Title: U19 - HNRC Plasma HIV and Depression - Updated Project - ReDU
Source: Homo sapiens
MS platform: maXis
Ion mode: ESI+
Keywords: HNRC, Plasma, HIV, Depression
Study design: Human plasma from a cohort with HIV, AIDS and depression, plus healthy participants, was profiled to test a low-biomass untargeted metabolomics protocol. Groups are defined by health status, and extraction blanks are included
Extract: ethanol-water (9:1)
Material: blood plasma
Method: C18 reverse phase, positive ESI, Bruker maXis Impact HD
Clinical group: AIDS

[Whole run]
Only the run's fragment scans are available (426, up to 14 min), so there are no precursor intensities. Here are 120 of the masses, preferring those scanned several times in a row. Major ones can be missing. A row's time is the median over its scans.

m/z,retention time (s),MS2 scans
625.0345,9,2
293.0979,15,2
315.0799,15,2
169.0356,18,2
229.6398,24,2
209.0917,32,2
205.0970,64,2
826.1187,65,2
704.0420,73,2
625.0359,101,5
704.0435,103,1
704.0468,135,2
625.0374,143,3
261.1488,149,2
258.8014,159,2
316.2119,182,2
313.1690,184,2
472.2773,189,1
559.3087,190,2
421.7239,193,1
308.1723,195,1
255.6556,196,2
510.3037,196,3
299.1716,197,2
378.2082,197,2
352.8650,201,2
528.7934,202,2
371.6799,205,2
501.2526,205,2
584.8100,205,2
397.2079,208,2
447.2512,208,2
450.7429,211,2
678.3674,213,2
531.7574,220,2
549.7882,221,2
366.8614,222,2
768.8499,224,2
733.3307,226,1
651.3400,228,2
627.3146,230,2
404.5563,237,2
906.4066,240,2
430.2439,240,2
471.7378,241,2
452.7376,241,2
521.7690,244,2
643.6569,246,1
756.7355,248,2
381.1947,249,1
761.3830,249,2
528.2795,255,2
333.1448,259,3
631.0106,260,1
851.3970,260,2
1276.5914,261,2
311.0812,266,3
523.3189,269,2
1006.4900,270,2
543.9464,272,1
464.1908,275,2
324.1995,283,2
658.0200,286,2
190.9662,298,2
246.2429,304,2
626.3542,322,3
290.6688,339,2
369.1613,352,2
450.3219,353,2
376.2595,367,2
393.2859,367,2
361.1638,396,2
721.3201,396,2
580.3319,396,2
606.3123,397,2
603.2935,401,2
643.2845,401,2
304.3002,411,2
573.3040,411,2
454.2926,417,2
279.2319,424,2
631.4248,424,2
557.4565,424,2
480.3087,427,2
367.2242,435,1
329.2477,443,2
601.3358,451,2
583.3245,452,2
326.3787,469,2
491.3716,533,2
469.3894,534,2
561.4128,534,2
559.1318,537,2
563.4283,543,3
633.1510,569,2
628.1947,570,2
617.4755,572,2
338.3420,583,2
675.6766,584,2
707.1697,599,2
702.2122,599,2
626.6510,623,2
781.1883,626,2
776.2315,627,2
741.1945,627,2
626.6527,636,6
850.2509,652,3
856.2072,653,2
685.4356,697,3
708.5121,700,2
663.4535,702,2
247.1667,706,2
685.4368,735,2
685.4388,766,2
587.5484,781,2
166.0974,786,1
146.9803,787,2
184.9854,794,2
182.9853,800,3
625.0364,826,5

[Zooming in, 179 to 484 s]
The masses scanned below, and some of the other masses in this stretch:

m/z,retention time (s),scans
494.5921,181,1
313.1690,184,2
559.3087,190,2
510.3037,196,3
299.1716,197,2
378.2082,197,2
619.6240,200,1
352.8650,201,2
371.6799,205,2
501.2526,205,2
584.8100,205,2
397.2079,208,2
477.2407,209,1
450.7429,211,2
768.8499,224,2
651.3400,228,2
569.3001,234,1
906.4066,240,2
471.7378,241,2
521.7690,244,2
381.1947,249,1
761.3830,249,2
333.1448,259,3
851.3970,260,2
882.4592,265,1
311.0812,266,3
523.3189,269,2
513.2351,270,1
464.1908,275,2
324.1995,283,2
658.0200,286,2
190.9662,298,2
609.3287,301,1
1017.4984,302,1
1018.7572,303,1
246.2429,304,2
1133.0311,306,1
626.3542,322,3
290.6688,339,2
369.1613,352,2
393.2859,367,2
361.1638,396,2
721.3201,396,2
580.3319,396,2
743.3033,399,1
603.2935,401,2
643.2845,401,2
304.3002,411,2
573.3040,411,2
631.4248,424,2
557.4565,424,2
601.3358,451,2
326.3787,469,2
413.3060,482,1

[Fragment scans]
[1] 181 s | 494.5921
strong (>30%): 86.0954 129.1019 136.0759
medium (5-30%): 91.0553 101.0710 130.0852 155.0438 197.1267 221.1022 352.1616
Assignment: By mass alone: 136.0759 C8H10NO+, 129.1019 C6H13N2O+, 101.0710 C4H9N2O+. Often a marker: 136.0759 (tyrosine immonium); isomers are possible. No confident formula. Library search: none.

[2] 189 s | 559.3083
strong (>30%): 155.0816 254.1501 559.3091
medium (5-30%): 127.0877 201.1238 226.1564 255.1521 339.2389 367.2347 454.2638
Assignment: C24H43N6O9+; most likely C24H42N6O9 as [M+H]+. No structure assigned. Class: Polypeptides.
Chance of each structure for C24H42N6O9 [M+H]+: CC(C)CC(NC(=O)C(NC(=O)CNC(=O)C1CCCN1)C(C)C)C(=O)NC(CO)C(=O)NC(CO)C(=O)O: 23% | CCC(C)C(NC(=O)C(NC(=O)CNC(=O)C1CCCN1)C(C)C)C(=O)NC(CO)C(=O)NC(CO)C(=O)O (in silico): 4% | not listed: 73%
Fragment ions: 155.0816 = C7H11N2O2+ | 201.1238 = C9H17N2O3+ | 254.1501 = C12H20N3O3+ | 339.2389 = C17H31N4O3+ | 367.2347 = C18H31N4O4+ (loss of C6H12N2O5) | 559.3091 = precursor

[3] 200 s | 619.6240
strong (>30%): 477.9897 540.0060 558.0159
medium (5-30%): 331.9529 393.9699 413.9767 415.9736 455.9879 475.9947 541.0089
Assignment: Likely inorganic or metal-containing ion.

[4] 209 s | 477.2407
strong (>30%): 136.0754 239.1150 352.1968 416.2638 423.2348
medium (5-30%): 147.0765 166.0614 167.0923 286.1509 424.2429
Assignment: By mass alone: 167.0923 C7H11N4O+, 147.0765 C5H11N2O3+, 136.0754 C8H10NO+. Often a marker: 136.0754 (tyrosine immonium); isomers are possible. No confident formula. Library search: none.

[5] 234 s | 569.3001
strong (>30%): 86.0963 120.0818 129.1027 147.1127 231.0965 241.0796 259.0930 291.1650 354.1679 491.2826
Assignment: By mass alone: 147.1127 C6H15N2O2+, 86.0963 C5H12N+. Often a marker: 86.0963 (leucine or isoleucine immonium); isomers are possible. No confident formula. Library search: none.

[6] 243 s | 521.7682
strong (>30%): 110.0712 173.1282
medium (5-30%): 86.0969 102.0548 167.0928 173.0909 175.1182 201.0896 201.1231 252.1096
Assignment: By mass alone: 173.1282 C8H17N2O2+, 167.0928 C7H11N4O+, 110.0712 C5H8N3+, 102.0548 C4H8NO2+, 86.0969 C5H12N+. Often a marker: 110.0712 (histidine immonium), 86.0969 (leucine or isoleucine immonium); isomers are possible. No confident formula. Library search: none.

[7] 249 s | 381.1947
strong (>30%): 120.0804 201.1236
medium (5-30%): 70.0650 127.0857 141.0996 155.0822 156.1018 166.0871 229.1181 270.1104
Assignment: By mass alone: 156.1018 C8H14NO2+, 120.0804 C8H10N+, 70.0650 C4H8N+. Often a marker: 120.0804 (phenylalanine immonium), 70.0650 (proline immonium); isomers are possible. No confident formula. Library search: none.

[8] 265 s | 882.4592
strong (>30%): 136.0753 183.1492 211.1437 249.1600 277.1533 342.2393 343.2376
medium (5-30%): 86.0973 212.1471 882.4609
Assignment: By mass alone: 136.0753 C8H10NO+. Often a marker: 136.0753 (tyrosine immonium); isomers are possible. No confident formula. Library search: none.

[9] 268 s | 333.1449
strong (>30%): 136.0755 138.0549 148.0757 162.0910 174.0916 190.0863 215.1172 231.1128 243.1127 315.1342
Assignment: Best formula C17H20N2O5 as [M+H]+; not identified further.
Fragment ions: 136.0755 = C8H10NO+ (loss of C9H11NO4) | 138.0549 = C7H8NO2+ (loss of C10H13NO3) | 148.0757 = C9H10NO+ (loss of C8H11NO4) | 162.0910 = C10H12NO+ (loss of C7H9NO4) | 174.0916 = C11H12NO+ (loss of C6H9NO4) | 190.0863 = C11H12NO2+ (loss of C6H9NO3) | 215.1172 = C13H15N2O+ (loss of C4H6O4) | 231.1128 = C13H15N2O2+ (loss of C4H6O3) | 243.1127 = C14H15N2O2+ (loss of C3H6O3) | 315.1342 = C17H19N2O4+ (loss of H2O)

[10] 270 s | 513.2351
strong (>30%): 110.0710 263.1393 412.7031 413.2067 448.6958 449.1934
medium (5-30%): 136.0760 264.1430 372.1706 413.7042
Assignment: By mass alone: 136.0760 C8H10NO+, 110.0710 C5H8N3+. Often a marker: 136.0760 (tyrosine immonium), 110.0710 (histidine immonium); isomers are possible. No confident formula. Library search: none.

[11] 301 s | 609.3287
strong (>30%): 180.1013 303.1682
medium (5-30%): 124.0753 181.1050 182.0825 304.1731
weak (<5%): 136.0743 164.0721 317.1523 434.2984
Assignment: C33H45N4O7+; most likely C33H44N4O7 as [M+H]+. No structure assigned. Class: Tetrapyrroles and derivatives.
Fragment ions: 124.0753 = C7H10NO+ | 180.1013 = C10H14NO2+

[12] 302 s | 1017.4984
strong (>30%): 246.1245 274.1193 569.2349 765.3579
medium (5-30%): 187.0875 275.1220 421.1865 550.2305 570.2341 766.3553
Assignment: No confident formula. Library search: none.

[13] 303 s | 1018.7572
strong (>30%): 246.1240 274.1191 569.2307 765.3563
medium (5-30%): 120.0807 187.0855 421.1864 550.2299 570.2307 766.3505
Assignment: By mass alone: 120.0807 C8H10N+. No confident formula. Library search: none.

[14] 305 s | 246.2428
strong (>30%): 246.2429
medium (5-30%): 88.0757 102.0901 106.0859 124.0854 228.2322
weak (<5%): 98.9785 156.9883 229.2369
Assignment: Composition C14H32NO2+; not identified further.
Fragment ions: 228.2322 = C14H30NO+ (loss of H2O) | 246.2429 = precursor

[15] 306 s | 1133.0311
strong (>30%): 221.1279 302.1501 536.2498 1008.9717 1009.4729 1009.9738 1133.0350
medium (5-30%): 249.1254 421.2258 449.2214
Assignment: No confident formula. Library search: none.

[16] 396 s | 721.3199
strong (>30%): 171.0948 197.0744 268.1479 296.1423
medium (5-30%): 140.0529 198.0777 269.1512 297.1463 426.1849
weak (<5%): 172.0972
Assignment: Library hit: Ritonavir; C37H48N6O5S2; [M+H]+; CC(C)c1nc(CN(C)C(=O)NC(C(=O)NC(Cc2ccccc2)CC(O)C(Cc2ccccc2)NC(=O)OCc2cncs2)C(C)C)cs1.
Fragment ions: 140.0529 = C7H10NS+ (piece *Cc1csc(C(C)C)n1) | 171.0948 = C8H15N2S+ (piece *N(C)Cc1csc(C(C)C)n1) | 197.0744 = C9H13N2OS+ (piece *C(=O)N(C)Cc1csc(C(C)C)n1) | 268.1479 = C13H22N3OS+ (piece *C(NC(=O)N(C)Cc1csc(C(C)C)n1)C(C)C)

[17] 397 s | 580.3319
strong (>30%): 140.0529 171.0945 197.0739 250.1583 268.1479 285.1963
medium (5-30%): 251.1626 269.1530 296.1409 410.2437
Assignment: Likely CC(C)c1nc(CN(C)C(=O)NC(C(=O)NC(Cc2ccccc2)CC(O)C(N)Cc2ccccc2)C(C)C)cs1 (C32H45N5O3S, [M+H]+). Class: Carboxylic acids and derivatives.
Chance of each structure for C32H45N5O3S [M+H]+: CC(C)c1nc(CN(C)C(=O)NC(C(=O)NC(Cc2ccccc2)CC(O)C(N)Cc2ccccc2)C(C)C)cs1: 79% | not listed: 21%
Fragment ions: 140.0529 = C7H10NS+ (piece *Cc1csc(C(C)C)n1) | 171.0945 = C8H15N2S+ (piece *N(C)Cc1csc(C(C)C)n1) | 197.0739 = C9H13N2OS+ (piece *C(=O)N(C)Cc1csc(C(C)C)n1) | 268.1479 = C13H22N3OS+ (piece *C(NC(=O)N(C)Cc1csc(C(C)C)n1)C(C)C) | 285.1963 = C18H25N2O+ (piece *NC(Cc1ccccc1)CC(O)C(N)Cc1ccccc1) | 296.1409 = C19H20O3+• | 410.2437 = C24H32N3O3+ (loss of C8H14N2S)

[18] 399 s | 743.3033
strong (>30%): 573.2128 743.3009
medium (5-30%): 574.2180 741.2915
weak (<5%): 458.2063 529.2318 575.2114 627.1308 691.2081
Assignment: Appears at about the same time as scan 16, and the two masses fit one molecule, C37H48N6O5S2, as [M+H]+ there and [M+Na]+ here. Likely Ritonavir, CC(C)c1nc(CN(C)C(=O)NC(C(=O)NC(Cc2ccccc2)CC(O)C(Cc2ccccc2)NC(=O)OCc2cncs2)C(C)C)cs1 (C37H48N6O5S2, [M+Na]+). Class: Carboxylic acids and derivatives.
Chance of each structure for C37H48N6O5S2 [M+Na]+: Ritonavir, CC(C)c1nc(CN(C)C(=O)NC(C(=O)NC(Cc2ccccc2)CC(O)C(Cc2ccccc2)NC(=O)OCc2cncs2)C(C)C)cs1: 76% | CC(C)c1nc(CN(C)C(=O)NC(C(=O)NC(Cc2ccccc2)C(O)CC(Cc2ccccc2)NC(=O)OCc2cncs2)C(C)C)cs1: 9% | not listed: 15%
Fragment ions: 458.2063 = C27H28N3O4+ | 743.3009 = precursor

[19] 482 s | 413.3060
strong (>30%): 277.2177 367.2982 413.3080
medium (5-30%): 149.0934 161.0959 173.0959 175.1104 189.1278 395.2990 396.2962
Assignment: No confident formula. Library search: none.

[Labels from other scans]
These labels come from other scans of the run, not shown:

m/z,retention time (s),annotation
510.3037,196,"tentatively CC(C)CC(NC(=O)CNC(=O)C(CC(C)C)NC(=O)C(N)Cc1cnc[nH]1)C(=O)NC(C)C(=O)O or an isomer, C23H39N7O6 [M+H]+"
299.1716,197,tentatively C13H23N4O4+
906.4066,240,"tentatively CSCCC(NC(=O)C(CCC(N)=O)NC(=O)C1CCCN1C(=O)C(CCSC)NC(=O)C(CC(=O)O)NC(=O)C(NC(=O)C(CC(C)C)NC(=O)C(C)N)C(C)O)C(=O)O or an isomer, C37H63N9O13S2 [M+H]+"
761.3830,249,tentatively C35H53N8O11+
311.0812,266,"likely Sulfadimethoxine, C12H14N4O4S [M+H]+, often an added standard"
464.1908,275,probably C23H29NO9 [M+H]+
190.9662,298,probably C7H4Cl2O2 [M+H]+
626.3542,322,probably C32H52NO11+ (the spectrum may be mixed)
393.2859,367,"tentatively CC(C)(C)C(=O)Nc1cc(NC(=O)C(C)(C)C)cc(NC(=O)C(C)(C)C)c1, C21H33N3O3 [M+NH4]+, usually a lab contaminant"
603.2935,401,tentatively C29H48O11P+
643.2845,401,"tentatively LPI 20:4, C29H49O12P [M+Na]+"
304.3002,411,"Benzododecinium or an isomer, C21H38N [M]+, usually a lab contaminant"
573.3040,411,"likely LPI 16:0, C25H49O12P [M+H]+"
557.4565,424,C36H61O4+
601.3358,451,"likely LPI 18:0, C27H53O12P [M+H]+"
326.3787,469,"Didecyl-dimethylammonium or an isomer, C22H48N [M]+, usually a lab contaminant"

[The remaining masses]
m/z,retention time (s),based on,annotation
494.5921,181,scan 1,unknown
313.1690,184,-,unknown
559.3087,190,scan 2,probably C24H42N6O9 [M+H]+
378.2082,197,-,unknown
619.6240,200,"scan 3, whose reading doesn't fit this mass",unknown
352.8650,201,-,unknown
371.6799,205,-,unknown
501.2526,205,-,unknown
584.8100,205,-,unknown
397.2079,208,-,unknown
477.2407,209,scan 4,unknown
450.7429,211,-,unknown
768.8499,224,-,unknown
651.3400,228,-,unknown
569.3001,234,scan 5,unknown
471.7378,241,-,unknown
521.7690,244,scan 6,unknown
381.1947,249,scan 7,unknown
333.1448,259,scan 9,probably C17H20N2O5 [M+H]+
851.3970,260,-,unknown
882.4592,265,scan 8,unknown
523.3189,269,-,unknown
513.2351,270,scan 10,unknown
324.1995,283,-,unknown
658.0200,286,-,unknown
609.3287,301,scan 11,probably C33H44N4O7 [M+H]+
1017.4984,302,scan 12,unknown
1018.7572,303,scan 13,unknown
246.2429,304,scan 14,C14H32NO2+
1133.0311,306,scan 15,unknown
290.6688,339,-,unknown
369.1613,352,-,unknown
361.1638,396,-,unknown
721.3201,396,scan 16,"putatively Ritonavir, C37H48N6O5S2 [M+H]+"
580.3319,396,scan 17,"likely CC(C)c1nc(CN(C)C(=O)NC(C(=O)NC(Cc2ccccc2)CC(O)C(N)Cc2ccccc2)C(C)C)cs1, C32H45N5O3S [M+H]+"
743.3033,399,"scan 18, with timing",probably [M+Na]+ of the molecule that gives 721.3201 (putatively Ritonavir)
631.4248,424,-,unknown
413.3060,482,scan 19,unknown

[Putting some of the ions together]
- At 396 s, 2 masses probably come from one molecule, putatively Ritonavir (C37H48N6O5S2): 721.3201 [M+H]+ and 743.3033 [M+Na]+.